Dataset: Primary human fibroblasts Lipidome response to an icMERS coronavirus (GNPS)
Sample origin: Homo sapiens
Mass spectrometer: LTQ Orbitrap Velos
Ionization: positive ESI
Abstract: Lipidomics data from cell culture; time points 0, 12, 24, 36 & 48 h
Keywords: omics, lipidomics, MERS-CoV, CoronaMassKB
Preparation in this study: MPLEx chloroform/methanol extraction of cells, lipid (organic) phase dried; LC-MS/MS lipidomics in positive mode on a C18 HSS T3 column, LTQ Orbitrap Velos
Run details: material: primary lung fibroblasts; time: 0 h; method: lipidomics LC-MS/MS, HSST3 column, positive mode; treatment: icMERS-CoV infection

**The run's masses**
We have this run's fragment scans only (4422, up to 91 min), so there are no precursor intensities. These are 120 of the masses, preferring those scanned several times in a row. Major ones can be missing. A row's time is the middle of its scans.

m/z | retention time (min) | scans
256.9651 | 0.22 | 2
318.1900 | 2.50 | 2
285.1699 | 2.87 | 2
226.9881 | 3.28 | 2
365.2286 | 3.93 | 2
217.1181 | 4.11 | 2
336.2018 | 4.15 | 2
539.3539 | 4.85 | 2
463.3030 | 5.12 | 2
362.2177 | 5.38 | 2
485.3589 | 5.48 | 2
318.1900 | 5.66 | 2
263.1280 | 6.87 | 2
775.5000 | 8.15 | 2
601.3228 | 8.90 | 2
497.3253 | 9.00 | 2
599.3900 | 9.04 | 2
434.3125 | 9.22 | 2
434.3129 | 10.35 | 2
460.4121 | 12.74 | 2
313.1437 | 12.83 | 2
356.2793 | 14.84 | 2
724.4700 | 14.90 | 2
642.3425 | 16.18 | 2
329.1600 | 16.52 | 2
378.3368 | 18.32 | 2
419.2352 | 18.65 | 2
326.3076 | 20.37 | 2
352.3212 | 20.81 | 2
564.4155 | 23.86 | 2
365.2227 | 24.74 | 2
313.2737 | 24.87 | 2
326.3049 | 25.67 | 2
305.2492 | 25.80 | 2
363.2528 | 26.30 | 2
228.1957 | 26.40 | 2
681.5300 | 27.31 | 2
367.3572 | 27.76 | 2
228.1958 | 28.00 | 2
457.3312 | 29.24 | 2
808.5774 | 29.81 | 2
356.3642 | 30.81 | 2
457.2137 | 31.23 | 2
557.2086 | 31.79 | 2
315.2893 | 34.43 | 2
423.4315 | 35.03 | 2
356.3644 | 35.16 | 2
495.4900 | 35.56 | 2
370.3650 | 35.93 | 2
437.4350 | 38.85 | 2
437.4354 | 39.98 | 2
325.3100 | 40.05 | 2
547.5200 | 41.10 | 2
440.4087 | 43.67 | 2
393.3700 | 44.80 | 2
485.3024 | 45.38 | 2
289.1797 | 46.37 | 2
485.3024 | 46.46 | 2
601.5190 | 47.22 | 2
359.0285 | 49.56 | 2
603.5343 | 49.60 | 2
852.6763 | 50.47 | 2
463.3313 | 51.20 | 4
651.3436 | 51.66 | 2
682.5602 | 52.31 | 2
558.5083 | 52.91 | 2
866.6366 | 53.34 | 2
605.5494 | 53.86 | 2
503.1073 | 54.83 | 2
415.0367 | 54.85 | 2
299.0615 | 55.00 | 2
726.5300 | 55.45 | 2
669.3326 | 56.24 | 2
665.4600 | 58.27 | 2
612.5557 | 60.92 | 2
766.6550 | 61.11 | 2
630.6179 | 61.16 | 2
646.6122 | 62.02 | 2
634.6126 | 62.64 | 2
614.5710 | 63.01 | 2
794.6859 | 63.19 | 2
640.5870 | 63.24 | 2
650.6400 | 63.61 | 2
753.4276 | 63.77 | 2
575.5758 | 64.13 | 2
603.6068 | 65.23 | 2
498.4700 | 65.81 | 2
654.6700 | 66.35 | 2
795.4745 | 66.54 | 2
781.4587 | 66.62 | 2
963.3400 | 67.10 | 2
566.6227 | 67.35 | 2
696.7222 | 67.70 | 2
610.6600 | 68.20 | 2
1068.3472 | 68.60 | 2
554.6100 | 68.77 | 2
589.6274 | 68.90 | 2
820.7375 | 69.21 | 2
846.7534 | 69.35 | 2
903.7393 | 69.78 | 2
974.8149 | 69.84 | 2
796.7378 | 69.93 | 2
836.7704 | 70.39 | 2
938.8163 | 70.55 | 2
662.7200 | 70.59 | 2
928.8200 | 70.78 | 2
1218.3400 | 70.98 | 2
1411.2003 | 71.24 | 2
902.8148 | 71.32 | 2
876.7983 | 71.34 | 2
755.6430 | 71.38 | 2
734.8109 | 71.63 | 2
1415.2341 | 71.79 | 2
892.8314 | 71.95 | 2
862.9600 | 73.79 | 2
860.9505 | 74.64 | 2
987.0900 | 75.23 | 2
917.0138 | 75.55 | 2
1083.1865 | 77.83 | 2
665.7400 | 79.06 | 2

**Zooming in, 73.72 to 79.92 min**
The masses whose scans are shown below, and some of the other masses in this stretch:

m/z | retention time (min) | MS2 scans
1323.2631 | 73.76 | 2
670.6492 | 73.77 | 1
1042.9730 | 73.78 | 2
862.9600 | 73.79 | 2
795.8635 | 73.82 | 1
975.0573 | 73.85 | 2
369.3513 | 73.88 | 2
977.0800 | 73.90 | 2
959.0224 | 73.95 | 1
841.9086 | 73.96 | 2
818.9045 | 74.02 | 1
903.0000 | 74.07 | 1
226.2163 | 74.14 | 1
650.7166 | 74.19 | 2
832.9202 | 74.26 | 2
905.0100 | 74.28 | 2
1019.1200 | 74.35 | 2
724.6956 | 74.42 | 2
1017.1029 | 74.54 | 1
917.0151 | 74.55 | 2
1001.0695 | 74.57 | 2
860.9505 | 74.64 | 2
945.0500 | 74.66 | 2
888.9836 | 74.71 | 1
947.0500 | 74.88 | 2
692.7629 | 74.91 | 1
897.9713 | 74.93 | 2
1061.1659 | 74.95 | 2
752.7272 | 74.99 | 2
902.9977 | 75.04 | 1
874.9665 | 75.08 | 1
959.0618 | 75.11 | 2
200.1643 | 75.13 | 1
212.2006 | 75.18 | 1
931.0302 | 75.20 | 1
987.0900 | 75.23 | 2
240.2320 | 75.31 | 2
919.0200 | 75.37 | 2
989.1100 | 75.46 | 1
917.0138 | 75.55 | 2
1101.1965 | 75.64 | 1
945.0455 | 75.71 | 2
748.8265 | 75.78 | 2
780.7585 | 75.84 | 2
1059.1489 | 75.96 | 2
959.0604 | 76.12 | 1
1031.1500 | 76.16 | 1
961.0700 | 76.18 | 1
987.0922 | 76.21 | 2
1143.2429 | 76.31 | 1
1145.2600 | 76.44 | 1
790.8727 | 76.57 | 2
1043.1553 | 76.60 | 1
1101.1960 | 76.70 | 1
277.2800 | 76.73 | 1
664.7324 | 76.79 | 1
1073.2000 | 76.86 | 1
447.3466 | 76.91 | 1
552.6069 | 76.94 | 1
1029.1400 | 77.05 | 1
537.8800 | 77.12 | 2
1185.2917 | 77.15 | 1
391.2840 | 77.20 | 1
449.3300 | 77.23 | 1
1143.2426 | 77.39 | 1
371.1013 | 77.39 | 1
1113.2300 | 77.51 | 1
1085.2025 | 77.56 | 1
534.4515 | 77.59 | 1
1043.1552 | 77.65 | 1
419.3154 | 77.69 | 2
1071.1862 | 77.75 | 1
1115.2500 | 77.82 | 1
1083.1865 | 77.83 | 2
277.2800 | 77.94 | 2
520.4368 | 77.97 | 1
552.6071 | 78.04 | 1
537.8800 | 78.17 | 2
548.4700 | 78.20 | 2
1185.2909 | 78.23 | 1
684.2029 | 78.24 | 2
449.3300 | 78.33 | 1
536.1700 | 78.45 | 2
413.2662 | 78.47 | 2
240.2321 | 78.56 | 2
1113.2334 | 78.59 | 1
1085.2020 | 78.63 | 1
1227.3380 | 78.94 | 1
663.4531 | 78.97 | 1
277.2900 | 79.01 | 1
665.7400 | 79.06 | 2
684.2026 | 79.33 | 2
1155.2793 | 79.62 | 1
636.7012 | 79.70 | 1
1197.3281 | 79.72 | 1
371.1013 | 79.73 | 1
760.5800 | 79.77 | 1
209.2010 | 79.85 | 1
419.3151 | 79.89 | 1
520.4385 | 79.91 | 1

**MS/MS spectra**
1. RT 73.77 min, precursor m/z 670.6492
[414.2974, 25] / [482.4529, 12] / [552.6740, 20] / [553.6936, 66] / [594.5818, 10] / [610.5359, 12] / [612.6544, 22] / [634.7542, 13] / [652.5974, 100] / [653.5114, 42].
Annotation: Best ion formula, uncertain: C45H84NO2+. A better scan would help confirm this.

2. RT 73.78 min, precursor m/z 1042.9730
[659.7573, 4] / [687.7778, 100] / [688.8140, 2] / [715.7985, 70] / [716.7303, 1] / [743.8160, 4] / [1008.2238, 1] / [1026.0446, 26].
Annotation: Best ion formula, uncertain: C67H128NO6+. A better scan would help confirm this.

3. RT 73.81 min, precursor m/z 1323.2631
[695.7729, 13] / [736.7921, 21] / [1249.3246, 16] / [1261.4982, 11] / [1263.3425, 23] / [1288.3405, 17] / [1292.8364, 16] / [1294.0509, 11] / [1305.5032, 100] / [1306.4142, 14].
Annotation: Best ion formula, uncertain: C90H164NO4+. Another ion of the same compound would help confirm this.

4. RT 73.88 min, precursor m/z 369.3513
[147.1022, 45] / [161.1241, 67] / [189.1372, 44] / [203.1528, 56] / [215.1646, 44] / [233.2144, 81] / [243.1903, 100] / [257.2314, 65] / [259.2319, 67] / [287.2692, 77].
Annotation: Best ion formula, uncertain: C27H45+. A better scan would help confirm this. Some main peaks are unassigned, so the spectrum may be mixed.

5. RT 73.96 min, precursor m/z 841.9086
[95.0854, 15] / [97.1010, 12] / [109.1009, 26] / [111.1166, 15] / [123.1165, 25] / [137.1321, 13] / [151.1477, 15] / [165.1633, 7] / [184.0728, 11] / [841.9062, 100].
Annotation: By mass alone: 165.1633 C12H21+, 151.1477 C11H19+, 137.1321 C10H17+, 123.1165 C9H15+, 111.1166 C8H15+, 109.1009 C8H13+, 97.1010 C7H13+, 95.0854 C7H11+.

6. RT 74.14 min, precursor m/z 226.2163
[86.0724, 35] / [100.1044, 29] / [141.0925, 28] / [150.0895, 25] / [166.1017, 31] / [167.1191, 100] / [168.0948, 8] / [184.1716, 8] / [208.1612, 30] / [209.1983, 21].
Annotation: Best ion formula, uncertain: C14H28NO+. A better scan would help confirm this. Some main peaks are unassigned, so the spectrum may be mixed.

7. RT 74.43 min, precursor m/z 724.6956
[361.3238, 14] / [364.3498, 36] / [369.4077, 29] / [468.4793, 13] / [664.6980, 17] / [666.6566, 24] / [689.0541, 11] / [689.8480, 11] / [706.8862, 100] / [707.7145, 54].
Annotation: Ion formula C49H90NO2+; adduct and structure open. A better scan would help confirm this.

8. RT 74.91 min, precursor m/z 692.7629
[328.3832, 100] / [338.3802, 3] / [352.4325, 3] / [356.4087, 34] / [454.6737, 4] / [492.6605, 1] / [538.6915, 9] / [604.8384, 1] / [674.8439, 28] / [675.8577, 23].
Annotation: Likely inorganic or metal-containing ion. A better scan would help confirm this. Estimated probability 0.77.

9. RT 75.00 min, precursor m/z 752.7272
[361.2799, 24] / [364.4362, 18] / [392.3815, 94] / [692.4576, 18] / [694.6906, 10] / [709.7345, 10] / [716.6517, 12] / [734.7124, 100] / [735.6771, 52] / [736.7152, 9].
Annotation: Ion formula C51H94NO2+; adduct and structure open.

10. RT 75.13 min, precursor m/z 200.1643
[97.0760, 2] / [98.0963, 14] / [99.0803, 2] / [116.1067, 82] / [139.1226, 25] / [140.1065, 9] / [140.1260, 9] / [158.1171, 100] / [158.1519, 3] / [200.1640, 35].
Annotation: Ion C11H22NO2+, likely [M+H]+ of C11H21NO2; structure open. Estimated probability 0.74.
Peak formulas, by exact mass:
  98.0963 C6H12N+
  116.1067 C6H14NO+ loss of C5H8O
  140.1065 C8H14NO+ loss of C3H8O
  158.1171 C8H16NO2+ loss of C3H6
  200.1640 precursor

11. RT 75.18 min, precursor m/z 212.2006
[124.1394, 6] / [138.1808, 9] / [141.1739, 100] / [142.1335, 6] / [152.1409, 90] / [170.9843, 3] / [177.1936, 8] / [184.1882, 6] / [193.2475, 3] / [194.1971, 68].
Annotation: Best ion formula, uncertain: C13H26NO+. Some main peaks are unassigned, so the spectrum may be mixed.

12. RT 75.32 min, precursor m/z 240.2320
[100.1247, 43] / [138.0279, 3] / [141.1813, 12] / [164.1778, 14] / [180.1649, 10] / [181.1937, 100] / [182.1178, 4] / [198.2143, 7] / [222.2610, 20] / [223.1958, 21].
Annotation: Ion formula C15H30NO+; adduct and structure open. A better scan would help confirm this. Estimated probability 0.97.
Peak formulas, by exact mass:
  181.1937 C13H25+ loss of C2H5NO

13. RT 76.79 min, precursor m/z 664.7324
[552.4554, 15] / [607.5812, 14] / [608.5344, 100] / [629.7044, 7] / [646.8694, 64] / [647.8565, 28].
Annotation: Likely inorganic or metal-containing ion. A better scan would help confirm this. Estimated probability 0.78.

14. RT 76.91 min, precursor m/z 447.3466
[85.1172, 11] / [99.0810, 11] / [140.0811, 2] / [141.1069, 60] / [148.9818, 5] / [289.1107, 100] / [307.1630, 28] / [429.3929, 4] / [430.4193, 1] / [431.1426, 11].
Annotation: Best ion formula, uncertain: C28H47O4+. Some main peaks are unassigned, so the spectrum may be mixed.

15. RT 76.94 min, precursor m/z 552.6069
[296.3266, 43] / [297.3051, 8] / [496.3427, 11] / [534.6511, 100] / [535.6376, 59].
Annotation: Best ion formula, uncertain: C37H78NO+.

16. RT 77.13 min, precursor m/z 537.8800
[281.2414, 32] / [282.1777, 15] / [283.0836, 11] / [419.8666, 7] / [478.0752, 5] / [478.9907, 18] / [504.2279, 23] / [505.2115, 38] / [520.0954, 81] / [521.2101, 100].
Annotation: Likely inorganic or metal-containing ion. A better scan would help confirm this. Estimated probability 0.78.

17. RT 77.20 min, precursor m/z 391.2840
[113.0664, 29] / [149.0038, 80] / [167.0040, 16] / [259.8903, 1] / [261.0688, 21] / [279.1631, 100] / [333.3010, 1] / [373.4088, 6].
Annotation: Ion C24H39O4+, likely [M+H]+ of C24H38O4; structure open. Some main peaks are unassigned, so the spectrum may be mixed.

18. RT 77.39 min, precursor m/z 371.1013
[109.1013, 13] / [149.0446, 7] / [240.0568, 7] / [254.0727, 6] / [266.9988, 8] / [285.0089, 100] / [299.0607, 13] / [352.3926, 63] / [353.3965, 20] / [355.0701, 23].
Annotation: Likely siloxane background ion. Estimated probability 0.95.

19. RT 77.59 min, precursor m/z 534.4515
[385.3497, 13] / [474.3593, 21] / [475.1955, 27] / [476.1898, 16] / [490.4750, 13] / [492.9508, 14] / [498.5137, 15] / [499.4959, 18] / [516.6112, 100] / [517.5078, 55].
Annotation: Best ion formula, uncertain: C33H60NO4+. A better scan would help confirm this.

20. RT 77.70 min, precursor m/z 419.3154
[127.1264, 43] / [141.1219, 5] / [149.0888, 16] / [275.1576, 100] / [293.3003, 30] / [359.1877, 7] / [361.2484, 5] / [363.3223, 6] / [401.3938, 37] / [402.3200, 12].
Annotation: Best ion formula, uncertain: C26H43O4+. Some main peaks are unassigned, so the spectrum may be mixed.

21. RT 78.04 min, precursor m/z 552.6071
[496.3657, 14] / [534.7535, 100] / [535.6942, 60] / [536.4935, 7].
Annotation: Best ion formula, uncertain: C37H78NO+.

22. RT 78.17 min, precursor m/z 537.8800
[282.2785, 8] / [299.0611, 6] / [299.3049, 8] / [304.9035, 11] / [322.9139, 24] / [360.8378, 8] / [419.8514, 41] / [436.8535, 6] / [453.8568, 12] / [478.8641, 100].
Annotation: Likely inorganic or metal-containing ion. Estimated probability 0.80.

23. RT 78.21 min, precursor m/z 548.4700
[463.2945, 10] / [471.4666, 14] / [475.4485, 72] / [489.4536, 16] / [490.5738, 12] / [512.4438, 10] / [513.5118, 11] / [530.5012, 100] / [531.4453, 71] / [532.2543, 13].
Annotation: Best ion formula, uncertain: C34H62NO4+. A better scan would help confirm this.

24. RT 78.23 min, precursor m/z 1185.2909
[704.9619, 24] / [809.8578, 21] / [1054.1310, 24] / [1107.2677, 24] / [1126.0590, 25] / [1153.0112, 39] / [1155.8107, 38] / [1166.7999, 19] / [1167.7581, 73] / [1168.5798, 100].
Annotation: Best ion formula, uncertain: C54H57O30+.

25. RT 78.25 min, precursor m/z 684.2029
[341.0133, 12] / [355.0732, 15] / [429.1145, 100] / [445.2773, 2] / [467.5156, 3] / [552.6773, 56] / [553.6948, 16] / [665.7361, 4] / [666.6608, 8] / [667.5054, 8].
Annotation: Likely siloxane background ion. A better scan would help confirm this. Estimated probability 0.93.

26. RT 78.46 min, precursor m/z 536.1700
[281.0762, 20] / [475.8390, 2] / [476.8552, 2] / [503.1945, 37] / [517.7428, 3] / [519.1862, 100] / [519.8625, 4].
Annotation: Likely siloxane background ion. A better scan would help confirm this. Estimated probability 0.93.

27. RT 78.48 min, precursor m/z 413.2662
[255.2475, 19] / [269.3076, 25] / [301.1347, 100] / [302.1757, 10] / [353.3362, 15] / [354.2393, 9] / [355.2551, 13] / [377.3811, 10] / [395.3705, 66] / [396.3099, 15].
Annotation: Best ion formula, uncertain: C24H38NaO4+.

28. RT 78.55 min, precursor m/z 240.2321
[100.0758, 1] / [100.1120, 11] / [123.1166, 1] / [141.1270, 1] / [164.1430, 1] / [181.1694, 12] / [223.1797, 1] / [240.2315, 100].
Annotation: Best ion formula, uncertain: C15H30NO+.

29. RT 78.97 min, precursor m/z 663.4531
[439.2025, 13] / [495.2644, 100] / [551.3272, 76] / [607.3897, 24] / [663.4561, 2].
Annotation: [M+H]+ of C42H63O4P; probably Tris(2,4-di-tert-butylphenyl)phosphate, CC(C)(C)c1ccc(OP(=O)(Oc2ccc(C(C)(C)C)cc2C(C)(C)C)Oc2ccc(C(C)(C)C)cc2C(C)(C)C)c(C(C)(C)C)c1 or a near isomer. Estimated probability 0.75. Class: Organic phosphoric acids and derivatives.
Ranked candidates for C42H63O4P [M+H]+:
  Tris(2,4-di-tert-butylphenyl)phosphate, CC(C)(C)c1ccc(OP(=O)(Oc2ccc(C(C)(C)C)cc2C(C)(C)C)Oc2ccc(C(C)(C)C)cc2C(C)(C)C)c(C(C)(C)C)c1 (0.49)
  tris(3,5-ditert-butylphenyl) phosphate, CC(C)(C)c1cc(OP(=O)(Oc2cc(C(C)(C)C)cc(C(C)(C)C)c2)Oc2cc(C(C)(C)C)cc(C(C)(C)C)c2)cc(C(C)(C)C)c1 (0.04)
  something else (0.47)
Peak formulas, by exact mass:
  439.2025 C26H32O4P+
  495.2644 C30H40O4P+
  551.3272 C34H48O4P+
  607.3897 C38H56O4P+ loss of C4H8
  663.4561 precursor

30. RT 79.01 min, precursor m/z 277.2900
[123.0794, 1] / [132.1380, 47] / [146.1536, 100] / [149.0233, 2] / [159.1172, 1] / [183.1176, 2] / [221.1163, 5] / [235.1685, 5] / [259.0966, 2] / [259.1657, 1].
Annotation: Not annotated.

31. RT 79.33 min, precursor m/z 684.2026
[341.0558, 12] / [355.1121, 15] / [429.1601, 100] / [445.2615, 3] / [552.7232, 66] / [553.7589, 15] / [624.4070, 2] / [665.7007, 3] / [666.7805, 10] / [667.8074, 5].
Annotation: Likely siloxane background ion. A better scan would help confirm this. Estimated probability 0.93.

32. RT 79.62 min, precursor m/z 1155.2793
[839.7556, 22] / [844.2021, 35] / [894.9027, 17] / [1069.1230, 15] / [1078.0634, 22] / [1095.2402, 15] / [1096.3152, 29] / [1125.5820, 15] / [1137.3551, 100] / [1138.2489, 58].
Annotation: Precursor loses NH3 to 1138.2489.

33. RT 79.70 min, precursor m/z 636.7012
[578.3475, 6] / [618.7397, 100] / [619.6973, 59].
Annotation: Best ion formula, uncertain: C43H90NO+.

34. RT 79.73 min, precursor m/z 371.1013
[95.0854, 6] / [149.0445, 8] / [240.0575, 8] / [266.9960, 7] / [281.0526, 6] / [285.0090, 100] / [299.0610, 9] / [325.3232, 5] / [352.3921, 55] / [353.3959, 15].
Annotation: Likely siloxane background ion. Estimated probability 0.95.

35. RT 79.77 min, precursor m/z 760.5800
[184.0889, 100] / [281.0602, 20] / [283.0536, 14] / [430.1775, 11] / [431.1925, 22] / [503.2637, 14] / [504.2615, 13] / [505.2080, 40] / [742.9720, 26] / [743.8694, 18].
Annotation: Best ion formula, uncertain: C42H83NO8P+. A better scan would help confirm this.

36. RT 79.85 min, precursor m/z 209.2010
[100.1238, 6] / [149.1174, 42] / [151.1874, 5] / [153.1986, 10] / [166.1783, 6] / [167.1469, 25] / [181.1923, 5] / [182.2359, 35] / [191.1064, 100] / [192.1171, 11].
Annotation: Ion formula C13H25N2+; adduct and structure open. A better scan would help confirm this. Some main peaks are unassigned, so the spectrum may be mixed.

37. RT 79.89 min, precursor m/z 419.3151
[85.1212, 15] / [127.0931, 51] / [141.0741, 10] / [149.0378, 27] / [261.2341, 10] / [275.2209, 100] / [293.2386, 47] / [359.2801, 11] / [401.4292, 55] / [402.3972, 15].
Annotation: Best ion formula, uncertain: C26H43O4+. A better scan would help confirm this. Some main peaks are unassigned, so the spectrum may be mixed.

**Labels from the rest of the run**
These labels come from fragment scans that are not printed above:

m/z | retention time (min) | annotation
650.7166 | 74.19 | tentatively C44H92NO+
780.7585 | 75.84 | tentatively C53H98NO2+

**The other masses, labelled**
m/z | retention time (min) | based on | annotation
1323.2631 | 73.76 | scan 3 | tentatively C90H164NO4+
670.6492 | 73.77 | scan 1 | tentatively C45H84NO2+
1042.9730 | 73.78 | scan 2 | tentatively C67H128NO6+
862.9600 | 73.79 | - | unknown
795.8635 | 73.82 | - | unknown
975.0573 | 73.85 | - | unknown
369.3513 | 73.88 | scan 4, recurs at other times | tentatively C27H45+ (the spectrum may be mixed) (perhaps background, or a peak's tail)
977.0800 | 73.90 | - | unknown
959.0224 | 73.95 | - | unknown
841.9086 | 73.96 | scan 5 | unknown
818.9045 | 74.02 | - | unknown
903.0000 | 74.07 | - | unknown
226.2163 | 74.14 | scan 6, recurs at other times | tentatively C14H28NO+ (the spectrum may be mixed) (perhaps background, or a peak's tail)
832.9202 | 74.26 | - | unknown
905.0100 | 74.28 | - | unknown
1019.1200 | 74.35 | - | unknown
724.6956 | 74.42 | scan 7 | probably C49H90NO2+
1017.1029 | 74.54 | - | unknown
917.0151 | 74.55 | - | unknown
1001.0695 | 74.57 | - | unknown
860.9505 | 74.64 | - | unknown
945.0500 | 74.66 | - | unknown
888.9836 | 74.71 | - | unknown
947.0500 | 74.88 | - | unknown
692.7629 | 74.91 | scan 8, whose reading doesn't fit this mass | unknown
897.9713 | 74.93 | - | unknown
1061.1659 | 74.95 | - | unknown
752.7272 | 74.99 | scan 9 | probably C51H94NO2+
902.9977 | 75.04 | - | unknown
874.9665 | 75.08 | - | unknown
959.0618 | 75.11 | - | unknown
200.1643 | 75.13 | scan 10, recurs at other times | probably C11H21NO2 [M+H]+ (perhaps background, or a peak's tail)
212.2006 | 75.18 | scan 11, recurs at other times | tentatively C13H26NO+ (the spectrum may be mixed) (perhaps background, or a peak's tail)
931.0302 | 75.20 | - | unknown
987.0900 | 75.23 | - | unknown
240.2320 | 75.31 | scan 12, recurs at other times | probably C15H30NO+ (perhaps background, or a peak's tail)
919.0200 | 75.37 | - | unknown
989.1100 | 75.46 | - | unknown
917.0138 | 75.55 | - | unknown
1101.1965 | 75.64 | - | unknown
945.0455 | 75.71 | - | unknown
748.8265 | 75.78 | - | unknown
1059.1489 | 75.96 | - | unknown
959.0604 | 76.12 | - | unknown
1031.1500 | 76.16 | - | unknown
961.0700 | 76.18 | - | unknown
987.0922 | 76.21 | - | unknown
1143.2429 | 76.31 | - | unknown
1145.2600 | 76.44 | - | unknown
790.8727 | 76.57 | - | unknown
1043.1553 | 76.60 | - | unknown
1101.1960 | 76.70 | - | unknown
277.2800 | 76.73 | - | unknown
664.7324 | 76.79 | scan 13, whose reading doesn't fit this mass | unknown
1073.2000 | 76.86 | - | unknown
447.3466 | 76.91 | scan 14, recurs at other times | tentatively C28H47O4+ (the spectrum may be mixed) (perhaps background, or a peak's tail)
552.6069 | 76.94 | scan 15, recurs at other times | tentatively C37H78NO+ (perhaps background, or a peak's tail)
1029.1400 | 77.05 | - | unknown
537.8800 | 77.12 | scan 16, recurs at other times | probably an inorganic or metal-containing ion (perhaps background, or a peak's tail)
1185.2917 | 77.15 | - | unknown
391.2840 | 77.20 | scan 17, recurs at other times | probably C24H38O4 [M+H]+ (the spectrum may be mixed) (perhaps background, or a peak's tail)
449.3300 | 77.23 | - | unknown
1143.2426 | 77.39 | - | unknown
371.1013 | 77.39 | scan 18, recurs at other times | probably a siloxane background ion (perhaps background, or a peak's tail)
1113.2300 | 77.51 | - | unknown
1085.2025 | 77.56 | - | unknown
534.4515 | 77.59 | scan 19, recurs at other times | tentatively C33H60NO4+ (perhaps background, or a peak's tail)
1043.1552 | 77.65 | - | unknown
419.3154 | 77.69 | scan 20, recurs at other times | tentatively C26H43O4+ (the spectrum may be mixed) (perhaps background, or a peak's tail)
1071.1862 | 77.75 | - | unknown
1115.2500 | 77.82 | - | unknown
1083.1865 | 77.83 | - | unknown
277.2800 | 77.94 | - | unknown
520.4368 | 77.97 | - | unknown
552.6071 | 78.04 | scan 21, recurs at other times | tentatively C37H78NO+ (perhaps background, or a peak's tail)
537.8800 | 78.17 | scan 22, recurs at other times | probably an inorganic or metal-containing ion (perhaps background, or a peak's tail)
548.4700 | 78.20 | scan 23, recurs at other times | tentatively C34H62NO4+ (perhaps background, or a peak's tail)
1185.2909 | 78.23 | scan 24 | tentatively C54H57O30+
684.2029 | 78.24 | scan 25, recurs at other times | probably a siloxane background ion (perhaps background, or a peak's tail)
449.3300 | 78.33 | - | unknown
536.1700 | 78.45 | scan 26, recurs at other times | probably a siloxane background ion (perhaps background, or a peak's tail)
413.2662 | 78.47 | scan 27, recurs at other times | tentatively C24H38NaO4+ (perhaps background, or a peak's tail)
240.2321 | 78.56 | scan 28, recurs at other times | tentatively C15H30NO+ (perhaps background, or a peak's tail)
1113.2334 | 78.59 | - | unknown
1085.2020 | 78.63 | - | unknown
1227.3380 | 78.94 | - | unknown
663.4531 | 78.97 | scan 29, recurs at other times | likely Tris(2,4-di-tert-butylphenyl)phosphate or an isomer, C42H63O4P [M+H]+, usually a lab contaminant (perhaps background, or a peak's tail)
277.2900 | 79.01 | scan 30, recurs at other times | unknown (perhaps background, or a peak's tail)
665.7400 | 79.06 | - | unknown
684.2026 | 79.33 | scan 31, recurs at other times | probably a siloxane background ion (perhaps background, or a peak's tail)
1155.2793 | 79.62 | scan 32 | unknown
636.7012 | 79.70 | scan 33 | tentatively C43H90NO+
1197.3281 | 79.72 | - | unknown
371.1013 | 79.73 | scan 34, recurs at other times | probably a siloxane background ion (perhaps background, or a peak's tail)
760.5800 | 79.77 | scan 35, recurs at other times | tentatively C42H83NO8P+ (perhaps background, or a peak's tail)
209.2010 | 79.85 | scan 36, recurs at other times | probably C13H25N2+ (the spectrum may be mixed) (perhaps background, or a peak's tail)
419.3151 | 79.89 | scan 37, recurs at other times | tentatively C26H43O4+ (the spectrum may be mixed) (perhaps background, or a peak's tail)
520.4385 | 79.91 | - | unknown